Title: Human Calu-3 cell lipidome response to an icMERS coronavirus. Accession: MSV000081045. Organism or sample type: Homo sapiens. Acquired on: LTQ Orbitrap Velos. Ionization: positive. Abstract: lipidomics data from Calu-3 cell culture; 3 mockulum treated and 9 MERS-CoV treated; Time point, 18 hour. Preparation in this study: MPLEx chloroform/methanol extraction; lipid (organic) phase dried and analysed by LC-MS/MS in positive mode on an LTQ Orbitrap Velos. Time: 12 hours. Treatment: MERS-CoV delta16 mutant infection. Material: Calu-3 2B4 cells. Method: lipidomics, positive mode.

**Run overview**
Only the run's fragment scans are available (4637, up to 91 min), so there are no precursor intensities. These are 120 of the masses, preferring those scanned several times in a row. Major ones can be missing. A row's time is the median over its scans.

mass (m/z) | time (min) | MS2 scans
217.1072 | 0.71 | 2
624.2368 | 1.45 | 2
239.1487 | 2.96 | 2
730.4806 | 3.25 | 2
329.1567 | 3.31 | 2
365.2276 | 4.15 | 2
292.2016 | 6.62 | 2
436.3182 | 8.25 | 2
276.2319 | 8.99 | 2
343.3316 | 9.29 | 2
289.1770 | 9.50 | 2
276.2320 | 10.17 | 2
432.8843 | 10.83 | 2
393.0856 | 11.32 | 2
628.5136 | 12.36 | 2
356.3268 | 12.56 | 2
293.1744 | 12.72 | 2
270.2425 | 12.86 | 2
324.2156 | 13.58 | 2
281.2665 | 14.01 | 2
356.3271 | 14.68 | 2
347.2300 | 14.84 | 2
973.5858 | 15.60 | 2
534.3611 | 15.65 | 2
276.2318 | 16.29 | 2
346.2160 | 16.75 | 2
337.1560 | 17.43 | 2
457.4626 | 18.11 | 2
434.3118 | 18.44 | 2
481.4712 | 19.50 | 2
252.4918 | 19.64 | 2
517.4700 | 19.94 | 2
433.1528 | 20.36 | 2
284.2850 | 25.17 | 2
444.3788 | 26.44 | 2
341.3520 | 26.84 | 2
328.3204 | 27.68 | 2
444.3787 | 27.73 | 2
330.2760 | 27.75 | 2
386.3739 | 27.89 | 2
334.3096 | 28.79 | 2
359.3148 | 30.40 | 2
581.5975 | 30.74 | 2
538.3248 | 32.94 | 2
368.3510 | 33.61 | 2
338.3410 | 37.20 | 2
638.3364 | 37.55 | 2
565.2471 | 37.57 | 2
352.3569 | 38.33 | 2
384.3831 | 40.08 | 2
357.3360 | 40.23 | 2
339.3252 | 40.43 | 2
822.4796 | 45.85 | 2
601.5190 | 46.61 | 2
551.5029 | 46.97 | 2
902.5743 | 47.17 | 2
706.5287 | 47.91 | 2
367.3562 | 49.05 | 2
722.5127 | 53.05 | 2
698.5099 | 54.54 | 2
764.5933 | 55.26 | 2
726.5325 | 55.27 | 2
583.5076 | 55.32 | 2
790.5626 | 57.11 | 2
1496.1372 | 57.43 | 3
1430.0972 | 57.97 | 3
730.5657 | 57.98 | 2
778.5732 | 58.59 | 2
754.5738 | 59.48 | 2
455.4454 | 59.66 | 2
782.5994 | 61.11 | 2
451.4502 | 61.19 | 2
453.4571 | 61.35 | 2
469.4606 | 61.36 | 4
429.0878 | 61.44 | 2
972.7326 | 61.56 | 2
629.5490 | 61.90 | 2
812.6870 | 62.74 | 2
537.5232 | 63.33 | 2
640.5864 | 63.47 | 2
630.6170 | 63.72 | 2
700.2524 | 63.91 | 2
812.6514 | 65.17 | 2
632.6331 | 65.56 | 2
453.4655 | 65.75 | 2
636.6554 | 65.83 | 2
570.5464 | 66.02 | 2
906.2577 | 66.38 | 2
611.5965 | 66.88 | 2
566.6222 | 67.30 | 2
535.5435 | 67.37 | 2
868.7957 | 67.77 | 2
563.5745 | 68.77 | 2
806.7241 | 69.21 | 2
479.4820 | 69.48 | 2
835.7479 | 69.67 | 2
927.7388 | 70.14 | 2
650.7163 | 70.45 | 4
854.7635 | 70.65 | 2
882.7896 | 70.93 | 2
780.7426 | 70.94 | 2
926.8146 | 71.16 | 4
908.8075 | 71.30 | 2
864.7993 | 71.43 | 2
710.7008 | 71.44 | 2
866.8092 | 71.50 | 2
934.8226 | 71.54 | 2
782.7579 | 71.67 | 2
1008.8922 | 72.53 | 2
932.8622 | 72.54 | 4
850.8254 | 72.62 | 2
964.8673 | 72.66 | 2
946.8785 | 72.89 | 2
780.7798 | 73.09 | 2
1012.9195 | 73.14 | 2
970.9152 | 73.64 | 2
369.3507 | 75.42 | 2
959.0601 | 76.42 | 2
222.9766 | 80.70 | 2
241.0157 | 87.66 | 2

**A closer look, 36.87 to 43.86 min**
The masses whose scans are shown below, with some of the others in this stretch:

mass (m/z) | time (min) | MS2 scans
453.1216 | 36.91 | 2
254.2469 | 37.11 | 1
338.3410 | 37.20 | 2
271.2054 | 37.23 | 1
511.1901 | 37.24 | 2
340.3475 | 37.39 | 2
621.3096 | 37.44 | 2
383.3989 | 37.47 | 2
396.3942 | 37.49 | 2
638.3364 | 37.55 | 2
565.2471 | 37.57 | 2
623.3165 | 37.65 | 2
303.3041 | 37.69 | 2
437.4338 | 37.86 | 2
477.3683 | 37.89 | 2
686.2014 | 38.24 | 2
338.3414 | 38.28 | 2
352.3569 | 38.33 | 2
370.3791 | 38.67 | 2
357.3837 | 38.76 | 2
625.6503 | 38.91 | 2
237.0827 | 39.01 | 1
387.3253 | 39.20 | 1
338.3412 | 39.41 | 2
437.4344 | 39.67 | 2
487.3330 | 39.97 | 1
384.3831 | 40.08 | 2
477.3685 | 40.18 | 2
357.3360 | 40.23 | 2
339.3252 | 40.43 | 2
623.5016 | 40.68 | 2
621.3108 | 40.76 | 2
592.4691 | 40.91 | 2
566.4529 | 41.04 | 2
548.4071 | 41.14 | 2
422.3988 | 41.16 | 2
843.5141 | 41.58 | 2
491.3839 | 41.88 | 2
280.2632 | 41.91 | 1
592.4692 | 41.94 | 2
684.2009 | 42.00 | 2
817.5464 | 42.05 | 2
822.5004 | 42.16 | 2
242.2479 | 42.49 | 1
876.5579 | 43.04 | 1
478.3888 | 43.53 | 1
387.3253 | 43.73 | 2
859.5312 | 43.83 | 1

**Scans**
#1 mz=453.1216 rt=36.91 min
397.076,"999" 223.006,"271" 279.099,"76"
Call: Ranked ion formulas (unconfirmed): C22H21N4O5S+ 0.28. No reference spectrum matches.

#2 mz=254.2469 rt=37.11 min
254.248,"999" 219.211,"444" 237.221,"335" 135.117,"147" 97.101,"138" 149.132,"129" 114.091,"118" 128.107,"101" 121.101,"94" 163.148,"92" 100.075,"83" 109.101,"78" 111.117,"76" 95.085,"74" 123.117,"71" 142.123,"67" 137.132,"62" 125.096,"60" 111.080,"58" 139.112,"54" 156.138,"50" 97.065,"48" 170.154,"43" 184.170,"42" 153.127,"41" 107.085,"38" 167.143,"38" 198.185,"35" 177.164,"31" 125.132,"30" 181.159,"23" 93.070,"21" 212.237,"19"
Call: Likely formula C16H31NO ([M+H]+, ion C16H32NO+). Class: Fatty Acyls.
Peak formulas, by exact mass:
93.070 C7H9+
95.085 C7H11+
97.065 C6H9O+
97.101 C7H13+
100.075 C5H10NO+
107.085 C8H11+
109.101 C8H13+
111.080 C7H11O+
111.117 C8H15+
114.091 C6H12NO+
121.101 C9H13+
123.117 C9H15+
125.096 C8H13O+
125.132 C9H17+
128.107 C7H14NO+
135.117 C10H15+
137.132 C10H17+
139.112 C9H15O+
142.123 C8H16NO+
153.127 C10H17O+
156.138 C9H18NO+ (C7H14 lost)
167.143 C11H19O+ (C5H13N lost)
170.154 C10H20NO+ (C6H12 lost)
177.164 C13H21+
181.159 C12H21O+ (C4H11N lost)
184.170 C11H22NO+ (C5H10 lost)
198.185 C12H24NO+ (C4H8 lost)
212.237 C14H30N+ (C2H2O lost)
219.211 C16H27+ (H2O + NH3 lost)
237.221 C16H29O+ (NH3 lost)
254.248 C16H32NO+ (precursor)

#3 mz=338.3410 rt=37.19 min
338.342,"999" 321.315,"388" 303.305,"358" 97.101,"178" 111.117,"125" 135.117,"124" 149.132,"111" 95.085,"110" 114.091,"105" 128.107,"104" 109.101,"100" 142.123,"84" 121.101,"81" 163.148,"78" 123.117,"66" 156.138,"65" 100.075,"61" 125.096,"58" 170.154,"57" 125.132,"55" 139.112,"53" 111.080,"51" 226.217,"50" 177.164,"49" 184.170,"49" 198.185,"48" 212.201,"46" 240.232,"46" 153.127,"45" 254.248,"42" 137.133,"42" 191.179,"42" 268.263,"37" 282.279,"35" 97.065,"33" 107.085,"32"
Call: [M+H]+ of FA 22:1 amide, C22H43NO; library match, given at the level the spectrum supports. The chain is known only by its carbons and double bonds.
Peak formulas, by exact mass:
97.101 C7H13+
109.101 C8H13+
111.117 C8H15+
114.091 C6H12NO+
121.101 C9H13+
123.117 C9H15+
125.132 C9H17+
128.107 C7H14NO+
135.117 C10H15+
137.133 C10H17+
139.112 C9H15O+
142.123 C8H16NO+
149.132 C11H17+
153.127 C10H17O+
156.138 C9H18NO+
163.148 C12H19+
170.154 C10H20NO+
177.164 C13H21+
184.170 C11H22NO+
198.185 C12H24NO+
212.201 C13H26NO+
226.217 C14H28NO+
240.232 C15H30NO+ (C7H14 lost)
254.248 C16H32NO+ (C6H12 lost)
268.263 C17H34NO+ (C5H10 lost)
282.279 C18H36NO+ (C4H8 lost)
303.305 C22H39+ (H2O + NH3 lost)
321.315 C22H41O+ (NH3 lost)
338.342 C22H44NO+ (precursor)

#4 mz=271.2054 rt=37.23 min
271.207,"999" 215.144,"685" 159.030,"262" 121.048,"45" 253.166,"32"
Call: Ion formula probably C19H27O+.
Peak formulas, by exact mass:
215.144 C15H19O+ (C4H8 lost)
271.207 C19H27O+ (precursor)

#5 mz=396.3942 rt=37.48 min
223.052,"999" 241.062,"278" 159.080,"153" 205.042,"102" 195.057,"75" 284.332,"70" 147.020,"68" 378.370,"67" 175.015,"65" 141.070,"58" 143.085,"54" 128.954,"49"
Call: Small ions: 143.085 C11H11+, 141.070 C11H9+. No formula scored well. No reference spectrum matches.

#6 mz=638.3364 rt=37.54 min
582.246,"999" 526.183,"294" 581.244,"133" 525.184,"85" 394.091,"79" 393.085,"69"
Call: Ion formula probably C33H54NO7P2+. This ion alone may not settle the call. Much of the strong signal is not assigned to this ion.

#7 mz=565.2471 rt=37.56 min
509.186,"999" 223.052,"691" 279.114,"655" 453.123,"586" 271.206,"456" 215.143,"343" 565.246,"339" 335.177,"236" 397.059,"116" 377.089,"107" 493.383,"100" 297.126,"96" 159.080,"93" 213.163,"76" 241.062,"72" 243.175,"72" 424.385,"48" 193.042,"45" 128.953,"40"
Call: Ion formula probably C29H43O7P2+.
Peak formulas, by exact mass:
159.080 C11H11O+
213.163 C16H21+
215.143 C15H19O+
223.052 C11H12O3P+
241.062 C11H14O4P+
243.175 C17H23O+
271.206 C19H27O+
279.114 C15H20O3P+
297.126 C15H22O4P+
335.177 C19H28O3P+
397.059 C17H19O7P2+
453.123 C21H27O7P2+
509.186 C25H35O7P2+ (C4H8 lost)
565.246 C29H43O7P2+ (precursor)

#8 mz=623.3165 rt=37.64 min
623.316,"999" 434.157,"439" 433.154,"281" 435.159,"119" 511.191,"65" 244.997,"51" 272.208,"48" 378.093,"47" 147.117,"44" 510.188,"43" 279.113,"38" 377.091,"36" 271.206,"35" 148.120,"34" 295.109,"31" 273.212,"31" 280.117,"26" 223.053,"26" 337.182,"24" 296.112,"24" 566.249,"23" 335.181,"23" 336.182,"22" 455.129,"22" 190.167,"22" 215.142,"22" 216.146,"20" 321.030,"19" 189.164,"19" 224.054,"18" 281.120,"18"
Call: Ion formula probably C33H51O7P2+. What was isolated is the M+2 isotope of that ion.

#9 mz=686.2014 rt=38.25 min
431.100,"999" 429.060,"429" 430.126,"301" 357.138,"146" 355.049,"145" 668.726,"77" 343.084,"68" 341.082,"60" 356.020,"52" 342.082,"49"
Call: Reads as siloxane background ion. This scan alone may not settle the call.

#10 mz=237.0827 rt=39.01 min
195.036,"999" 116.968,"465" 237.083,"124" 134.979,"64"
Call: Reads as inorganic or metal-containing ion.

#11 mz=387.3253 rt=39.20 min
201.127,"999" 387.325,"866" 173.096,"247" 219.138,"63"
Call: Ion formula probably C26H43O2+.
Peak formulas, by exact mass:
173.096 C12H13O+
201.127 C14H17O+
219.138 C14H19O2+
387.325 C26H43O2+ (precursor)

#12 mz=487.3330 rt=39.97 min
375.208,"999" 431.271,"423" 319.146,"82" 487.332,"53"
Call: Likely formula C30H47O3P ([M+H]+, ion C30H48O3P+). Class: Benzene and substituted derivatives.
Peak formulas, by exact mass:
319.146 C18H24O3P+
375.208 C22H32O3P+
431.271 C26H40O3P+ (C4H8 lost)
487.332 C30H48O3P+ (precursor)

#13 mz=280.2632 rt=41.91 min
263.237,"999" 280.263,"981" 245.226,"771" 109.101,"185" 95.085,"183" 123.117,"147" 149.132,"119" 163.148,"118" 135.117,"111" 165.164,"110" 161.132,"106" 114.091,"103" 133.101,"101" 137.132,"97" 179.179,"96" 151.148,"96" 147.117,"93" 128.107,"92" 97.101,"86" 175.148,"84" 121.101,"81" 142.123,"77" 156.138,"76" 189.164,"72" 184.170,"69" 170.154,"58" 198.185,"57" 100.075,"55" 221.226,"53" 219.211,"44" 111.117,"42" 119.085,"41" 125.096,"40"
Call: Tentatively the lipid FA 18:2 amide (C18H33NO, [M+H]+).
Peak formulas, by exact mass:
95.085 C7H11+
97.101 C7H13+
100.075 C5H10NO+
109.101 C8H13+
111.117 C8H15+
114.091 C6H12NO+
119.085 C9H11+
121.101 C9H13+
123.117 C9H15+
125.096 C8H13O+
128.107 C7H14NO+
133.101 C10H13+
135.117 C10H15+
137.132 C10H17+
142.123 C8H16NO+
147.117 C11H15+
149.132 C11H17+
151.148 C11H19+
156.138 C9H18NO+
163.148 C12H19+
165.164 C12H21+
170.154 C10H20NO+
179.179 C13H23+
184.170 C11H22NO+ (C7H12 lost)
198.185 C12H24NO+ (C6H10 lost)
219.211 C16H27+ (C2H7NO lost)
221.226 C16H29+ (C2H5NO lost)
245.226 C18H29+ (H2O + NH3 lost)
263.237 C18H31O+ (NH3 lost)
280.263 C18H34NO+ (precursor)

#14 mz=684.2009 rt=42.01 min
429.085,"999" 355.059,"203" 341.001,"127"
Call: Reads as siloxane background ion. This scan alone may not settle the call.

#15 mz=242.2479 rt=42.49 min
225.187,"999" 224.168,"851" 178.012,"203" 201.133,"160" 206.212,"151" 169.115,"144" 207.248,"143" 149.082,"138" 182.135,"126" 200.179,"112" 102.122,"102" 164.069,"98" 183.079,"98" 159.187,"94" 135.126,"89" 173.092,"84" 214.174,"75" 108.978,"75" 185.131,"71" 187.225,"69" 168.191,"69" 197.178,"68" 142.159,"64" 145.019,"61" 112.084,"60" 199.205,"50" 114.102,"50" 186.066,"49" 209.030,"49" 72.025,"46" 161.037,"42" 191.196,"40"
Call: Small ions: 142.159 C9H20N+. No formula scored well. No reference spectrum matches.

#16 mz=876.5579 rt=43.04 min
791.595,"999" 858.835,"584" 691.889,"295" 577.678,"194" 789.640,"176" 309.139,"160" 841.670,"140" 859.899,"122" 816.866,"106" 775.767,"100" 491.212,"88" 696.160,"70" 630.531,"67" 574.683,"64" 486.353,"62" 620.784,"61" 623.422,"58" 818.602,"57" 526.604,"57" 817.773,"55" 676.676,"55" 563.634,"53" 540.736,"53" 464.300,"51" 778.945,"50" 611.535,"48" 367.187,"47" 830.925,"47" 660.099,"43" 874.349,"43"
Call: Ion formula probably C45H83NO13P+.

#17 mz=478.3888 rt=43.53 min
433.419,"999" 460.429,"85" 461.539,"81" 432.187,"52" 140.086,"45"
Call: Ion formula probably C29H52NO4+. Much of the strong signal is not assigned to this ion.

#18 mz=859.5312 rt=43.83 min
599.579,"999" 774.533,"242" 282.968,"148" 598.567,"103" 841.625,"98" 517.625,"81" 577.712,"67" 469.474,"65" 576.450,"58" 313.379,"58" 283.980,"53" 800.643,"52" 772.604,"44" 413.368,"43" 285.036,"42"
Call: Ion formula probably C50H76NaO10+. Much of the strong signal is not assigned to this ion.

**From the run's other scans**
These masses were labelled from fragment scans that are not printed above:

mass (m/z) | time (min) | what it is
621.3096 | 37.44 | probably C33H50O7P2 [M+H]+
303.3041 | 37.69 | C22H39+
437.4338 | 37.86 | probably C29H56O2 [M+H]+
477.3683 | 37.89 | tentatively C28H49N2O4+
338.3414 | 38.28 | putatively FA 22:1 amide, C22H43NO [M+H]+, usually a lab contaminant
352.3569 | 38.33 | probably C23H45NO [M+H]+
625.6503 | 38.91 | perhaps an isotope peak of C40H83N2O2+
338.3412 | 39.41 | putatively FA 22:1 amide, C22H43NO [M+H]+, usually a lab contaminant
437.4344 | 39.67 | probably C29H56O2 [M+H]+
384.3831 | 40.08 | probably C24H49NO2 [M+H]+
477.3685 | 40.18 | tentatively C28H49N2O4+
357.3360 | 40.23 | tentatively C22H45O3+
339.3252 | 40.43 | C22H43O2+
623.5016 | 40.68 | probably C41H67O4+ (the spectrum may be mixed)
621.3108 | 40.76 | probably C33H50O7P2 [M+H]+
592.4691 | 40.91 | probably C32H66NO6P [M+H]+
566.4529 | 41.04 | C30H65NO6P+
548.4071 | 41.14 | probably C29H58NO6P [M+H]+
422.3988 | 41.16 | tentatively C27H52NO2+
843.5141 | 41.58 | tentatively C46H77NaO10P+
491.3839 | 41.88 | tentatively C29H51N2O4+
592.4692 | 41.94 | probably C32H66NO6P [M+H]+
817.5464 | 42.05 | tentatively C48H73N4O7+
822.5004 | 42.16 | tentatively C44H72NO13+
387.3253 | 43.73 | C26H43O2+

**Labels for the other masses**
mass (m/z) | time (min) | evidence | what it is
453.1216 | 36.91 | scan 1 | not assigned
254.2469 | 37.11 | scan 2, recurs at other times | probably C16H31NO [M+H]+ (perhaps background, or a peak's tail)
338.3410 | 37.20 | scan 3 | putatively FA 22:1 amide, C22H43NO [M+H]+, usually a lab contaminant
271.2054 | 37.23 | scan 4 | tentatively C19H27O+
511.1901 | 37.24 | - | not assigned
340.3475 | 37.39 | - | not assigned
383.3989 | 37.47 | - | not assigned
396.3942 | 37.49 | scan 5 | not assigned
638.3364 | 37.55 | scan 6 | tentatively C33H54NO7P2+ (the spectrum may be mixed)
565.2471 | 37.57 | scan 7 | tentatively C29H43O7P2+
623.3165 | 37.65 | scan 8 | perhaps an isotope peak of C33H51O7P2+
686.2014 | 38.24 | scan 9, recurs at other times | probably a siloxane background ion (perhaps background, or a peak's tail)
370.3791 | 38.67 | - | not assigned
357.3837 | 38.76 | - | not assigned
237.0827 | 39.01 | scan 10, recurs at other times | probably an inorganic or metal-containing ion (perhaps background, or a peak's tail)
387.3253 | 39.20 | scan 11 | tentatively C26H43O2+
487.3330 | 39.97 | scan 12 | probably C30H47O3P [M+H]+
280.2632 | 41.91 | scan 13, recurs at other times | tentatively FA 18:2 amide, C18H33NO [M+H]+ (perhaps background, or a peak's tail)
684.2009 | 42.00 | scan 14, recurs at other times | probably a siloxane background ion (perhaps background, or a peak's tail)
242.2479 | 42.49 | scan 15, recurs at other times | not assigned (perhaps background, or a peak's tail)
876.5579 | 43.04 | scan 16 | tentatively C45H83NO13P+
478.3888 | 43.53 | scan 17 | tentatively C29H52NO4+ (the spectrum may be mixed)
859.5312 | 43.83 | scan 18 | tentatively C50H76NaO10+ (the spectrum may be mixed)